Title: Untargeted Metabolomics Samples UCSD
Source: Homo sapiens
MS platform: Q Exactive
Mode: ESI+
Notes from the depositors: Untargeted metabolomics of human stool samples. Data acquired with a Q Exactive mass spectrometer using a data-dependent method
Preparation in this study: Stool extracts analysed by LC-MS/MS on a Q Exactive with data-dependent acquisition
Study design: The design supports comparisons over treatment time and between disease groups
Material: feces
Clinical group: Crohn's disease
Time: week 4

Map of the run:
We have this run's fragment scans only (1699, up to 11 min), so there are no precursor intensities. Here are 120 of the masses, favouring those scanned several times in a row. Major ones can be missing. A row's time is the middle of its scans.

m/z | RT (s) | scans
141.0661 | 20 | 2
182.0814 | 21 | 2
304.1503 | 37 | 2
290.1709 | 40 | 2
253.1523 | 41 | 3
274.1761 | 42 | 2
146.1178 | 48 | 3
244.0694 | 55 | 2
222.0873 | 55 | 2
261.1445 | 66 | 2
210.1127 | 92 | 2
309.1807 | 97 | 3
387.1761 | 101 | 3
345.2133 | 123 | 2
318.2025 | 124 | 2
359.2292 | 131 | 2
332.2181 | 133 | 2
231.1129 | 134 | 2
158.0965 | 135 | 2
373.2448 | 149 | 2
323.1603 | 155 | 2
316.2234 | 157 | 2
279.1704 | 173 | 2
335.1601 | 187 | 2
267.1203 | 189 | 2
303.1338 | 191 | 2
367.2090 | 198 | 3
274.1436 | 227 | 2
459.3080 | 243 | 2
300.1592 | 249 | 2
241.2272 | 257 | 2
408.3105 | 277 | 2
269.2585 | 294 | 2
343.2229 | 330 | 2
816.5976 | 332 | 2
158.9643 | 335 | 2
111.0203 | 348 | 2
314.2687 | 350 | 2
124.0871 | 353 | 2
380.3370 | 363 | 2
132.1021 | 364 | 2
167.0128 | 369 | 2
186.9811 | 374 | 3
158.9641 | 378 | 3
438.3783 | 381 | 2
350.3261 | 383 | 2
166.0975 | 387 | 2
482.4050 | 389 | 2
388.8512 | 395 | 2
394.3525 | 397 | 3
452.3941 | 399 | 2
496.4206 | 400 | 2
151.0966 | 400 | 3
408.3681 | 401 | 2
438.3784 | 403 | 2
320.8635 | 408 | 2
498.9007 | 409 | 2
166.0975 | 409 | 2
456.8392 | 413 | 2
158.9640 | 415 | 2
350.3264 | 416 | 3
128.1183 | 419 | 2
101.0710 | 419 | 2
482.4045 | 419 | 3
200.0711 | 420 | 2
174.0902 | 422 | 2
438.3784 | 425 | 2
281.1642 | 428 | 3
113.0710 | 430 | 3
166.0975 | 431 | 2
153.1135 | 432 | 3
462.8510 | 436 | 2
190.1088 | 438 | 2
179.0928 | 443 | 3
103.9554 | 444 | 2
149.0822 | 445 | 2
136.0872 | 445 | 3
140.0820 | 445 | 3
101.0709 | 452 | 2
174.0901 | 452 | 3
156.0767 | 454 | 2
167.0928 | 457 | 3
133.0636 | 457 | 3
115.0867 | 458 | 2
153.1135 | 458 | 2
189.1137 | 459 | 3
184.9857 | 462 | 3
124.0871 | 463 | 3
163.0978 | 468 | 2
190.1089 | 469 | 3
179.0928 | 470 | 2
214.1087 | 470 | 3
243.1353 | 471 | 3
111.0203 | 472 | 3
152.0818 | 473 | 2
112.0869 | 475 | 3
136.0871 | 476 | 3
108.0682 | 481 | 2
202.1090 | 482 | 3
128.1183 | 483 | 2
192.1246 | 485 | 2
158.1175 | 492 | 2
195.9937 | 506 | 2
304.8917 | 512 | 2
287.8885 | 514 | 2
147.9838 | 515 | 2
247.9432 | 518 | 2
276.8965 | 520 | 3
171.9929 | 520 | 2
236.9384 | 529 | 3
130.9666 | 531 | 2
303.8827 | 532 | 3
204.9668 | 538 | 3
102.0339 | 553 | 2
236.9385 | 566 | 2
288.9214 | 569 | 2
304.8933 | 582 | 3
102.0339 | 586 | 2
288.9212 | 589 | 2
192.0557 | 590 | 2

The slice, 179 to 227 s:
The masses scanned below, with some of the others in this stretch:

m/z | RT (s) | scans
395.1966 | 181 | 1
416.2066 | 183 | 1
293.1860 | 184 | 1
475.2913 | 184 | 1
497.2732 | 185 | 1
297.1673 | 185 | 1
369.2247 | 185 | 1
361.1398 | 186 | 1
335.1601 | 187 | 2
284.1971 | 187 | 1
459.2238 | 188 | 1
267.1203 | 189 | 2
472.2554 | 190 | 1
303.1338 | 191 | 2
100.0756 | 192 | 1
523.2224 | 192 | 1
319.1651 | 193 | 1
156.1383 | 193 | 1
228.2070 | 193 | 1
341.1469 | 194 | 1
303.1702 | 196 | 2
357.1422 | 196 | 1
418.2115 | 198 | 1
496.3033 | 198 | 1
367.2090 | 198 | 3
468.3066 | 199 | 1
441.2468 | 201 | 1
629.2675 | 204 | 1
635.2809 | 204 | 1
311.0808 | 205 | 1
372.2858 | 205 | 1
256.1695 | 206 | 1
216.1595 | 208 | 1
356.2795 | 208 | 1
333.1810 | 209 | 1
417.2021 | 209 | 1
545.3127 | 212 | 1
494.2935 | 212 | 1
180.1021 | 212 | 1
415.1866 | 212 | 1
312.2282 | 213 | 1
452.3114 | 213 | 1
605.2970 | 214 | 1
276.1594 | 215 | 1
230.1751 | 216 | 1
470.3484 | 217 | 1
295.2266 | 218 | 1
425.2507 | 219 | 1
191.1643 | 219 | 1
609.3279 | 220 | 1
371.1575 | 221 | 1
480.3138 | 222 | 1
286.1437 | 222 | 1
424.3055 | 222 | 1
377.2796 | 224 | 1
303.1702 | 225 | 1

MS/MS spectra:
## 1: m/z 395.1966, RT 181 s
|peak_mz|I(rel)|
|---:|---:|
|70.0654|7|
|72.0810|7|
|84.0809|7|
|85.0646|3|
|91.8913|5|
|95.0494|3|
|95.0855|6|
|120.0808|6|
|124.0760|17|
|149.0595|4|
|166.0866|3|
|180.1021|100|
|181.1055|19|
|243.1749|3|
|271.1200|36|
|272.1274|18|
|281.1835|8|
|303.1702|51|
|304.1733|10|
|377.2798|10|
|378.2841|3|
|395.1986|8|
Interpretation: Ion formula probably C23H27N2O4+. This scan alone may not settle the call.
Annotated peaks:
  m/z 395.1986 C23H27N2O4+ (precursor)
  m/z 303.1702 C17H23N2O3+ (C6H4O lost)
  m/z 272.1274 C16H18NO3+
  m/z 271.1200 C16H17NO3+•
  m/z 180.1021 C10H14NO2+
  m/z 124.0760 C7H10NO+
  m/z 120.0808 C8H10N+
  m/z 95.0855 C7H11+
  m/z 84.0809 C5H10N+
  m/z 72.0810 C4H10N+
  m/z 70.0654 C4H8N+

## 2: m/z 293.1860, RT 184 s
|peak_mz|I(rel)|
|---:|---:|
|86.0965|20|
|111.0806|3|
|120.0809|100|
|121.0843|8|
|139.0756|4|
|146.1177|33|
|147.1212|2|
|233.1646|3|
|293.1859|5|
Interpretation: Ion C16H25N2O3+, likely [M+H]+ of C16H24N2O3; structure open. Likely class: Carboxylic acids and derivatives.
Annotated peaks:
  m/z 293.1859 C16H25N2O3+ (precursor)
  m/z 146.1177 C7H16NO2+
  m/z 139.0756 C8H11O2+
  m/z 120.0809 C8H10N+
  m/z 86.0965 C5H12N+
Ranked candidates for C16H24N2O3 [M+H]+:
  COC(=O)C(CC(C)C)NC(=O)C(N)Cc1ccccc1: 0.46
  COC(=O)C(Cc1ccccc1)NC(=O)C(N)CC(C)C: 0.07
  CCC(C)C(NC(=O)C(N)Cc1ccccc1)C(=O)OC (in silico): 0.03
  other: 0.44

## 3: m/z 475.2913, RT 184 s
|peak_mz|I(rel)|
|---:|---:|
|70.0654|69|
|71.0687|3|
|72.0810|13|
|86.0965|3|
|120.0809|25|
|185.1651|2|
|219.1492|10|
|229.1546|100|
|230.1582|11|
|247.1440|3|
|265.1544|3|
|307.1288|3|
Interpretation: Ion formula C25H39N4O5+; adduct and structure open. Likely class: Polypeptides.
Annotated peaks:
  m/z 229.1546 C11H21N2O3+
  m/z 219.1492 C13H19N2O+
  m/z 120.0809 C8H10N+
  m/z 72.0810 C4H10N+
  m/z 70.0654 C4H8N+

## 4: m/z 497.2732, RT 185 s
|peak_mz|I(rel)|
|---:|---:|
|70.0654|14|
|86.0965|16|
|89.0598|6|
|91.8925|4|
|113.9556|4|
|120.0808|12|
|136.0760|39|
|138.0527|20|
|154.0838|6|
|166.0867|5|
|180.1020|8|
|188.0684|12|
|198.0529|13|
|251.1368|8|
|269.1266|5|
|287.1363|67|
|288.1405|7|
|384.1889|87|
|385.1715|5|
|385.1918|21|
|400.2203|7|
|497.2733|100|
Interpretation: Ion C25H38N4NaO5+, likely [M+Na]+ of C25H38N4O5; structure open.
Annotated peaks:
  m/z 497.2733 C25H38N4NaO5+ (precursor)
  m/z 400.2203 C20H31N3NaO4+ (C5H7NO lost)
  m/z 384.1889 C19H27N3NaO4+
  m/z 269.1266 C14H18N2NaO2+
  m/z 251.1368 C11H20N2NaO3+
  m/z 198.0529 C10H9NNaO2+
  m/z 188.0684 C9H11NNaO2+
  m/z 180.1020 C10H14NO2+
  m/z 166.0867 C9H12NO2+
  m/z 154.0838 C6H13NNaO2+
  m/z 138.0527 C5H9NNaO2+
  m/z 136.0760 C8H10NO+
  m/z 120.0808 C8H10N+
  m/z 86.0965 C5H12N+
  m/z 70.0654 C4H8N+
Ranked candidates for C25H38N4O5 [M+Na]+:
  CCC(C)C(NC(=O)C1CCCN1C(=O)C(Cc1ccccc1)NC(=O)C(N)C(C)C)C(=O)O (in silico): 0.07
  CC(C)CC(NC(=O)C1CCCN1C(=O)C(Cc1ccccc1)NC(=O)C(N)C(C)C)C(=O)O (in silico): 0.06
  other: 0.87

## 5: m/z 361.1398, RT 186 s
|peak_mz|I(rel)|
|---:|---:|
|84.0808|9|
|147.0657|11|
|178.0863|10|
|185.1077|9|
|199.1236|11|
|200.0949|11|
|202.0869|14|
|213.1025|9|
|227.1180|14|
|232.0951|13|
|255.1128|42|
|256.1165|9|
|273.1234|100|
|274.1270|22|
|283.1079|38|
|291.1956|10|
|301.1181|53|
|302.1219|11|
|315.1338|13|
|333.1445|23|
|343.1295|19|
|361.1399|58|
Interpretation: Ion C18H21N2O6+, likely [M+H]+ of C18H20N2O6; structure open.
Annotated peaks:
  m/z 361.1399 C18H21N2O6+ (precursor)
  m/z 343.1295 C18H19N2O5+ (H2O lost)
  m/z 333.1445 C17H21N2O5+ (CO lost)
  m/z 315.1338 C17H19N2O4+ (CH2O2 lost)
  m/z 301.1181 C16H17N2O4+ (C2H4O2 lost)
  m/z 283.1079 C16H15N2O3+ (C2H6O3 lost)
  m/z 273.1234 C15H17N2O3+ (C3H4O3 lost)
  m/z 255.1128 C15H15N2O2+
  m/z 227.1180 C14H15N2O+
  m/z 213.1025 C13H13N2O+
  m/z 202.0869 C12H12NO2+
  m/z 200.0949 C12H12N2O+•
  m/z 199.1236 C13H15N2+
  m/z 185.1077 C12H13N2+
  m/z 178.0863 C10H12NO2+
  m/z 147.0657 C6H11O4+
  m/z 84.0808 C5H10N+
Ranked candidates for C18H20N2O6 [M+H]+:
  CC1=C(CCC(=O)O)C(=Cc2[nH]c(C=O)c(C)c2CCC(=O)O)NC1=O (in silico): 0.09
  Cc1c(-c2[nH]c(C=O)c(CCC(=O)O)c2C)[nH]c(C=O)c1CCC(=O)O (in silico): 0.03
  Cc1c(C=O)[nH]c(-c2[nH]c(C=O)c(C)c2CCC(=O)O)c1CCC(=O)O (in silico): 0.03
  other: 0.85

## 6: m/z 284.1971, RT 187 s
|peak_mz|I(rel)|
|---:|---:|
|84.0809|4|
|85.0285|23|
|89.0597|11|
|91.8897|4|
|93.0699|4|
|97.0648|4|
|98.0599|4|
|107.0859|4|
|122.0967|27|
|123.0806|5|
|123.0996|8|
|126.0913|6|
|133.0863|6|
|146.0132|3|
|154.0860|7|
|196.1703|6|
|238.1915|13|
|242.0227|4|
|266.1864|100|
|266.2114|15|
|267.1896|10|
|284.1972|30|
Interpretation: Ion formula probably C14H26N3O3+.
Annotated peaks:
  m/z 284.1972 C14H26N3O3+ (precursor)
  m/z 266.1864 C14H24N3O2+ (H2O lost)
  m/z 238.1915 C13H24N3O+ (CH2O2 lost)
  m/z 196.1703 C12H22NO+ (C2H4N2O2 lost)
  m/z 154.0860 C8H12NO2+
  m/z 126.0913 C7H12NO+
  m/z 123.0806 C8H11O+
  m/z 122.0967 C8H12N+
  m/z 107.0859 C8H11+
  m/z 93.0699 C7H9+
  m/z 85.0285 C4H5O2+
  m/z 84.0809 C5H10N+

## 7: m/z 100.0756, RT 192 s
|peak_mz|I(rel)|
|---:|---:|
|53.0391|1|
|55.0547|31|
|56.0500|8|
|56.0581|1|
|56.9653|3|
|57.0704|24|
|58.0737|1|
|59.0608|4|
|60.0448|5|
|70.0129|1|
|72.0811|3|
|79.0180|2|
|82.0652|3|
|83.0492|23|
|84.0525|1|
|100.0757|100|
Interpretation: Ion formula C5H10NO+; adduct and structure open.
Annotated peaks:
  m/z 100.0757 C5H10NO+ (precursor)
  m/z 83.0492 C5H7O+ (NH3 lost)
  m/z 82.0652 C5H8N+ (H2O lost)
  m/z 72.0811 C4H10N+ (CO lost)
  m/z 60.0448 C2H6NO+ (C3H4 lost)
  m/z 57.0704 C4H9+ (HNCO lost)
  m/z 56.0500 C3H6N+ (C2H4O lost)
  m/z 55.0547 C4H7+ (CH3NO lost)

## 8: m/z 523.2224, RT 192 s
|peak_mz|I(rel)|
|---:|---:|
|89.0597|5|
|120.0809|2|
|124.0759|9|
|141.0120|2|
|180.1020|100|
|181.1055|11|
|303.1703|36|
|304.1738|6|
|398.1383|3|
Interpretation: Tentative formulas, best first: C24H35N4O7S+ 0.18; C18H36N4NaO12+ 0.16. By mass alone: 124.0759 C7H10NO+.

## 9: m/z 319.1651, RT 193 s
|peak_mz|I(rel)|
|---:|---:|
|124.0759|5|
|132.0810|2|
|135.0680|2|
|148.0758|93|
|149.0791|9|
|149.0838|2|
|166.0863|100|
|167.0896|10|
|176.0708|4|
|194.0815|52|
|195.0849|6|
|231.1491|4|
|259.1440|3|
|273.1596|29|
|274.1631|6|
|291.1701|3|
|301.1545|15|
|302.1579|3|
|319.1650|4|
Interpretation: Ion C17H23N2O4+, likely [M+H]+ of C17H22N2O4; structure open.
Annotated peaks:
  m/z 319.1650 C17H23N2O4+ (precursor)
  m/z 301.1545 C17H21N2O3+ (H2O lost)
  m/z 273.1596 C16H21N2O2+ (CH2O2 lost)
  m/z 194.0815 C10H12NO3+
  m/z 166.0863 C9H12NO2+
  m/z 148.0758 C9H10NO+
  m/z 124.0759 C7H10NO+

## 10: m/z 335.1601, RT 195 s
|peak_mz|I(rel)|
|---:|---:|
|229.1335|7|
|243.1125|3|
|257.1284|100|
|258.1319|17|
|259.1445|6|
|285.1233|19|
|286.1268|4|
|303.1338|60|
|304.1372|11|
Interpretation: Ion C17H23N2O5+, likely [M+H]+ of C17H22N2O5; structure open.
Annotated peaks:
  m/z 303.1338 C16H19N2O4+ (CH4O lost)
  m/z 285.1233 C16H17N2O3+
  m/z 259.1445 C15H19N2O2+ (C2H4O3 lost)
  m/z 257.1284 C15H17N2O2+ (C2H6O3 lost)
  m/z 229.1335 C14H17N2O+

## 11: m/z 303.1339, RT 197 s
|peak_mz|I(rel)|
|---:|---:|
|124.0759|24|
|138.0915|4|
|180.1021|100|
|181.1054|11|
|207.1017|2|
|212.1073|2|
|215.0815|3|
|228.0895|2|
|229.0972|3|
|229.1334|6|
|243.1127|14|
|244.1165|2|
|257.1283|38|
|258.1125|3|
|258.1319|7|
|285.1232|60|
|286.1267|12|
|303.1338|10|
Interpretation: Ion formula C16H19N2O4+; adduct and structure open.
Annotated peaks:
  m/z 303.1338 C16H19N2O4+ (precursor)
  m/z 285.1232 C16H17N2O3+ (H2O lost)
  m/z 257.1283 C15H17N2O2+ (CH2O2 lost)
  m/z 243.1127 C14H15N2O2+ (C2H4O2 lost)
  m/z 229.1334 C14H17N2O+ (C2H2O3 lost)
  m/z 180.1021 C10H14NO2+
  m/z 138.0915 C8H12NO+
  m/z 124.0759 C7H10NO+

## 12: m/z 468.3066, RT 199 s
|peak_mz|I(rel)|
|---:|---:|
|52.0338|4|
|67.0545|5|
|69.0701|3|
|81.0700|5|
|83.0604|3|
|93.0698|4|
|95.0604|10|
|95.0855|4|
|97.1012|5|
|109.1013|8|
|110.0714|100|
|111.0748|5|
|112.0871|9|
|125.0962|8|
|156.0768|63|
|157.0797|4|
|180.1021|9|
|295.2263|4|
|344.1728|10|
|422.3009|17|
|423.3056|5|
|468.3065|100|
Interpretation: Ion C24H42N3O6+, likely [M+H]+ of C24H41N3O6; structure open.
Annotated peaks:
  m/z 468.3065 C24H42N3O6+ (precursor)
  m/z 422.3009 C23H40N3O4+ (CH2O2 lost)
  m/z 295.2263 C18H31O3+
  m/z 180.1021 C10H14NO2+
  m/z 156.0768 C6H10N3O2+
  m/z 125.0962 C8H13O+
  m/z 112.0871 C5H10N3+
  m/z 110.0714 C5H8N3+
  m/z 109.1013 C8H13+
  m/z 97.1012 C7H13+
  m/z 95.0855 C7H11+
  m/z 95.0604 C5H7N2+
  m/z 93.0698 C7H9+
  m/z 81.0700 C6H9+
  m/z 67.0545 C5H7+

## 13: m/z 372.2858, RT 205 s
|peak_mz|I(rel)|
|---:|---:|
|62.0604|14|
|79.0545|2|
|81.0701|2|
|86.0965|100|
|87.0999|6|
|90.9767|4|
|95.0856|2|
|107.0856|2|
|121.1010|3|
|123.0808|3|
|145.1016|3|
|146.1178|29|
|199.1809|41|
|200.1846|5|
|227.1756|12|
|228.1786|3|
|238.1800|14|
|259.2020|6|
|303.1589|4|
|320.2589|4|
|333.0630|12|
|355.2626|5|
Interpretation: Ion C19H38N3O4+, likely [M+H]+ of C19H37N3O4; structure open.
Annotated peaks:
  m/z 259.2020 C13H27N2O3+
  m/z 238.1800 C14H24NO2+
  m/z 227.1756 C12H23N2O2+
  m/z 199.1809 C11H23N2O+
  m/z 146.1178 C7H16NO2+
  m/z 86.0965 C5H12N+
  m/z 62.0604 C2H8NO+

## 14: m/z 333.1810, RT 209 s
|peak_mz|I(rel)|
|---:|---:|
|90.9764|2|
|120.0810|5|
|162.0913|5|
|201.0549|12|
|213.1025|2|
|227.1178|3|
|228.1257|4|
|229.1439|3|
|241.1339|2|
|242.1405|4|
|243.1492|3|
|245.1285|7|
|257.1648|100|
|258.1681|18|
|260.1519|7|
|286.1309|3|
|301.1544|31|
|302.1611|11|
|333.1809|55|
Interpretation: Ion C18H25N2O4+, likely [M+H]+ of C18H24N2O4; structure open.
Annotated peaks:
  m/z 333.1809 C18H25N2O4+ (precursor)
  m/z 301.1544 C17H21N2O3+ (CH4O lost)
  m/z 257.1648 C16H21N2O+ (C2H4O3 lost)
  m/z 245.1285 C14H17N2O2+ (C4H8O2 lost)
  m/z 201.0549 C12H9O3+
  m/z 162.0913 C10H12NO+
  m/z 120.0810 C8H10N+

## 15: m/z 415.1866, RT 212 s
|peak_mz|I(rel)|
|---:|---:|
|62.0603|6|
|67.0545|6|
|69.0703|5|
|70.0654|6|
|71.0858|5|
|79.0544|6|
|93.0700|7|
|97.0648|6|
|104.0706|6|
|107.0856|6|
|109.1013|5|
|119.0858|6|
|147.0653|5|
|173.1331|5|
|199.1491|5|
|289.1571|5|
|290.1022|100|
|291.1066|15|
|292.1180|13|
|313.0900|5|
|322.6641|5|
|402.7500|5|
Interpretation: Ion formula probably C22H27N2O6+.
Annotated peaks:
  m/z 292.1180 C15H18NO5+
  m/z 290.1022 C15H16NO5+
  m/z 199.1491 C15H19+
  m/z 173.1331 C13H17+
  m/z 147.0653 C6H11O4+
  m/z 119.0858 C9H11+
  m/z 109.1013 C8H13+
  m/z 107.0856 C8H11+
  m/z 104.0706 C4H10NO2+
  m/z 97.0648 C6H9O+
  m/z 93.0700 C7H9+
  m/z 79.0544 C6H7+
  m/z 71.0858 C5H11+
  m/z 70.0654 C4H8N+
  m/z 69.0703 C5H9+
  m/z 67.0545 C5H7+
  m/z 62.0603 C2H8NO+

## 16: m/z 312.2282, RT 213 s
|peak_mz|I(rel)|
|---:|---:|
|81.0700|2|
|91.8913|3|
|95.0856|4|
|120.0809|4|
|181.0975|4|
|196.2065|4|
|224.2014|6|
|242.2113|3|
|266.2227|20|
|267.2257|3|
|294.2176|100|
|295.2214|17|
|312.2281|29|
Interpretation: Ion C16H30N3O3+, likely [M+H]+ of C16H29N3O3; structure open.
Annotated peaks:
  m/z 312.2281 C16H30N3O3+ (precursor)
  m/z 294.2176 C16H28N3O2+ (H2O lost)
  m/z 266.2227 C15H28N3O+ (CH2O2 lost)
  m/z 224.2014 C14H26NO+ (C2H4N2O2 lost)
  m/z 196.2065 C13H26N+
  m/z 181.0975 C9H13N2O2+

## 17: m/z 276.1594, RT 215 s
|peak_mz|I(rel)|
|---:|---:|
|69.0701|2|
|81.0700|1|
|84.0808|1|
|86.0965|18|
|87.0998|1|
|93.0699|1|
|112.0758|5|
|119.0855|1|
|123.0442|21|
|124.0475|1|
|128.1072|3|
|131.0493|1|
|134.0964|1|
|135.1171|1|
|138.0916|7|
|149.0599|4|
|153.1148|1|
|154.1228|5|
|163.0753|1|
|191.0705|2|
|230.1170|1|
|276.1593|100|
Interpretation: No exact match. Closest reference: Piperanine, O=C(C=CCCc1ccc2c(c1)OCO2)N1CCCCC1 ([M+H]+ 288.1594), shifted by -12.0000 (-C). (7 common, 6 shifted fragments) Ion C16H22NO3+, neutral C16H21NO3. The formula is firmer than the structure.
Annotated peaks:
  m/z 276.1593 C16H22NO3+ (precursor)
  m/z 191.0705 C11H11O3+ (C5H11N lost)
  m/z 163.0753 C10H11O2+
  m/z 154.1228 C9H16NO+
  m/z 149.0599 C9H9O2+
  m/z 138.0916 C8H12NO+
  m/z 131.0493 C9H7O+
  m/z 128.1072 C7H14NO+
  m/z 123.0442 C7H7O2+
  m/z 112.0758 C6H10NO+
  m/z 86.0965 C5H12N+
  m/z 84.0808 C5H10N+
  m/z 69.0701 C5H9+

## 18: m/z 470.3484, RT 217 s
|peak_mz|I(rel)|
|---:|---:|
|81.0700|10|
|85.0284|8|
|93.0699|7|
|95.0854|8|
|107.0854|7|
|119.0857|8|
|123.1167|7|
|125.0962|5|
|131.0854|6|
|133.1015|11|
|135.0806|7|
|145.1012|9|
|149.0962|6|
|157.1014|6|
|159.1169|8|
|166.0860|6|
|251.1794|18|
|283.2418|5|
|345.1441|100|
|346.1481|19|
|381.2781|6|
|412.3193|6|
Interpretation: Ion formula probably C26H48NO6+. This scan alone may not settle the call. Some main peaks are unassigned, so the spectrum may be mixed.

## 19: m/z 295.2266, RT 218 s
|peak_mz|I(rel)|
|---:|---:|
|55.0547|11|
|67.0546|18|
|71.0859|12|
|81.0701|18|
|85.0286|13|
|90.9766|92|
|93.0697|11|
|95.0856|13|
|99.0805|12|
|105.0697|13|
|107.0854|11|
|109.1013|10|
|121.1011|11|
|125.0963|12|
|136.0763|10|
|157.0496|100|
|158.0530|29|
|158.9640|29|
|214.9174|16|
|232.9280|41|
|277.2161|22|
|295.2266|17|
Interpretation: Ion formula probably C18H31O3+. Some main peaks are unassigned, so the spectrum may be mixed.

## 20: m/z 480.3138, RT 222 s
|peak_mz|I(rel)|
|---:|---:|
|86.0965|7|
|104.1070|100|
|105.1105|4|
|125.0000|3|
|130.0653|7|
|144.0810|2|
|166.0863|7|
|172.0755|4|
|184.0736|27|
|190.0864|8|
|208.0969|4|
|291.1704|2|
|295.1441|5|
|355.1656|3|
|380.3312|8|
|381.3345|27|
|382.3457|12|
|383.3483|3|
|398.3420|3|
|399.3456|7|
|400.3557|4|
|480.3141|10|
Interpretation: Tentative formulas, best first: C27H46NO4S+ 0.76. The first would be C27H45NO4S as [M+H]+. Assuming C27H46NO4S+: peaks explained: 382.3457 C27H44N+, 380.3312 C27H42N+, 208.0969 C11H14NO3+, 190.0864 C11H12NO2+, 166.0863 C9H12NO2+, 130.0653 C9H8N+, 104.1070 C5H14NO+, 86.0965 C5H12N+.

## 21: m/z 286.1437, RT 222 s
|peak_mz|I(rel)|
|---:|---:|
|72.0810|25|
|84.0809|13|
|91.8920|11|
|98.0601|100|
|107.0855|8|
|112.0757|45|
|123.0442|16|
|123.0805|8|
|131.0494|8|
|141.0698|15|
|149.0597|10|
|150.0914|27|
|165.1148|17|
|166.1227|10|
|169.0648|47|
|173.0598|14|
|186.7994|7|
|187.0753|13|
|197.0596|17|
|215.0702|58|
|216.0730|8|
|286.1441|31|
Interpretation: Ion C17H20NO3+, likely [M+H]+ of C17H19NO3; structure open.
Annotated peaks:
  m/z 286.1441 C17H20NO3+ (precursor)
  m/z 215.0702 C13H11O3+ (C4H9N lost)
  m/z 197.0596 C13H9O2+ (C4H11NO lost)
  m/z 187.0753 C12H11O2+ (C5H9NO lost)
  m/z 173.0598 C11H9O2+
  m/z 169.0648 C12H9O+
  m/z 166.1227 C10H16NO+
  m/z 165.1148 C10H15NO+•
  m/z 150.0914 C9H12NO+
  m/z 149.0597 C9H9O2+
  m/z 141.0698 C11H9+
  m/z 131.0494 C9H7O+
  m/z 123.0805 C8H11O+
  m/z 123.0442 C7H7O2+
  m/z 112.0757 C6H10NO+
  m/z 107.0855 C8H11+
  m/z 98.0601 C5H8NO+
  m/z 84.0809 C5H10N+
  m/z 72.0810 C4H10N+
Ranked candidates for C17H19NO3 [M+H]+:
  O=C(C=CC=CC=Cc1ccc(O)c(O)c1)N1CCCC1 (in silico): 0.17
  other: 0.83

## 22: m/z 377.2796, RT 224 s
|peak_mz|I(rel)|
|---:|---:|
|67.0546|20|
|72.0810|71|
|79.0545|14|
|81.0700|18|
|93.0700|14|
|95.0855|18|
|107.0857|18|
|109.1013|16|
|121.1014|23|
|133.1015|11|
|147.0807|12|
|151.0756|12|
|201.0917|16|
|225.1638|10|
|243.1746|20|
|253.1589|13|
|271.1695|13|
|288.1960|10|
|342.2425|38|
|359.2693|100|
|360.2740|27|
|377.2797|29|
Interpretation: Ion C22H37N2O3+, likely [M+H]+ of C22H36N2O3; structure open.
Annotated peaks:
  m/z 377.2797 C22H37N2O3+ (precursor)
  m/z 359.2693 C22H35N2O2+ (H2O lost)
  m/z 342.2425 C22H32NO2+ (H2O + NH3 lost)
  m/z 288.1960 C18H26NO2+ (C4H11NO lost)
  m/z 243.1746 C17H23O+
  m/z 201.0917 C13H13O2+
  m/z 151.0756 C9H11O2+
  m/z 147.0807 C10H11O+
  m/z 133.1015 C10H13+
  m/z 121.1014 C9H13+
  m/z 109.1013 C8H13+
  m/z 107.0857 C8H11+
  m/z 95.0855 C7H11+
  m/z 93.0700 C7H9+
  m/z 81.0700 C6H9+
  m/z 79.0545 C6H7+
  m/z 72.0810 C4H10N+
  m/z 67.0546 C5H7+

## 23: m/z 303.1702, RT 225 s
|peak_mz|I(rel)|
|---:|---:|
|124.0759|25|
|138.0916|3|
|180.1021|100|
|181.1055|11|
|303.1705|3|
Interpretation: Ion formula probably C17H23N2O3+.
Annotated peaks:
  m/z 303.1705 C17H23N2O3+ (precursor)
  m/z 180.1021 C10H14NO2+
  m/z 124.0759 C7H10NO+

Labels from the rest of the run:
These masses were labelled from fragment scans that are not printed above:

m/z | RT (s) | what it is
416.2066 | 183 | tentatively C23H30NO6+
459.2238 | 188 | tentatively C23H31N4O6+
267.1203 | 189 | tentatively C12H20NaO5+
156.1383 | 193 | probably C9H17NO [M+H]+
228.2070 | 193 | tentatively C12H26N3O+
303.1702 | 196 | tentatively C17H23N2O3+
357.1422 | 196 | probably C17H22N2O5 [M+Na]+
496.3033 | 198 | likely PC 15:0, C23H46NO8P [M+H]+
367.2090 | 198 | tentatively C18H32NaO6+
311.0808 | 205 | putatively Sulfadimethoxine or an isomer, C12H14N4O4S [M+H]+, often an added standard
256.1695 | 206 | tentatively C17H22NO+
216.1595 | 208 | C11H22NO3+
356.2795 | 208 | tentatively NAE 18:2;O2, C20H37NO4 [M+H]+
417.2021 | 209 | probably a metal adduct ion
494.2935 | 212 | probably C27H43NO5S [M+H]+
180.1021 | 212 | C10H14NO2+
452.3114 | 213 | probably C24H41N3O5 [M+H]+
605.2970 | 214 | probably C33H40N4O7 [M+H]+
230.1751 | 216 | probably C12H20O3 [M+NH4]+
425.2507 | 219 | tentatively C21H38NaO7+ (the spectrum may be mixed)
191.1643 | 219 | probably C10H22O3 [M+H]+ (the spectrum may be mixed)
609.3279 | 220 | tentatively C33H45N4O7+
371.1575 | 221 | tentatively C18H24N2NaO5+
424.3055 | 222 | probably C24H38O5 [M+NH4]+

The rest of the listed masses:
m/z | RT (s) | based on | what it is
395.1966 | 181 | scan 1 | tentatively C23H27N2O4+
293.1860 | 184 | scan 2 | probably C16H24N2O3 [M+H]+
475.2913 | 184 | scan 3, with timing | probably [M+H]+ of the molecule that gives 497.2732 (C25H38N4O5)
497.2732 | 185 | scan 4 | probably C25H38N4O5 [M+Na]+
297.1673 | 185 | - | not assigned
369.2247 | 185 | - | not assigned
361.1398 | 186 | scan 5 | probably C18H20N2O6 [M+H]+
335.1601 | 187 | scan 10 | probably C17H22N2O5 [M+H]+
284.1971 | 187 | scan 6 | tentatively C14H26N3O3+
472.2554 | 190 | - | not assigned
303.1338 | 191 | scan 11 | C16H19N2O4+
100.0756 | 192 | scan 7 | C5H10NO+
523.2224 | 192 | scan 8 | not assigned
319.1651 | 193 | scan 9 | probably C17H22N2O4 [M+H]+
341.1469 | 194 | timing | probably [M+Na]+ of the molecule that gives 319.1651 (C17H22N2O4)
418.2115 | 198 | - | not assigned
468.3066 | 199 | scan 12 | probably C24H41N3O6 [M+H]+
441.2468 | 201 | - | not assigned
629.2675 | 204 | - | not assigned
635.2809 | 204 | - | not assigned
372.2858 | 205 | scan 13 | probably C19H37N3O4 [M+H]+
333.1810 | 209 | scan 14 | probably C18H24N2O4 [M+H]+
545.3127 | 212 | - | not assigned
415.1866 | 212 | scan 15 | tentatively C22H27N2O6+
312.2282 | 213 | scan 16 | probably C16H29N3O3 [M+H]+
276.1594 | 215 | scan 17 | probably C16H21NO3 [M+H]+
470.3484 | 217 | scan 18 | tentatively C26H48NO6+ (the spectrum may be mixed)
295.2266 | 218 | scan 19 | tentatively C18H31O3+ (the spectrum may be mixed)
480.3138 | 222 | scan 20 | not assigned
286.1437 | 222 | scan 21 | probably C17H19NO3 [M+H]+
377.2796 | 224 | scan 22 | probably C22H36N2O3 [M+H]+
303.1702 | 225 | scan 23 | tentatively C17H23N2O3+

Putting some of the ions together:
- At 185 s, 2 masses probably come from one molecule, C25H38N4O5: 497.2732 [M+Na]+ and 475.2913 [M+H]+.
- At 193 s, 2 masses probably come from one molecule, C17H22N2O4: 319.1651 [M+H]+ and 341.1469 [M+Na]+.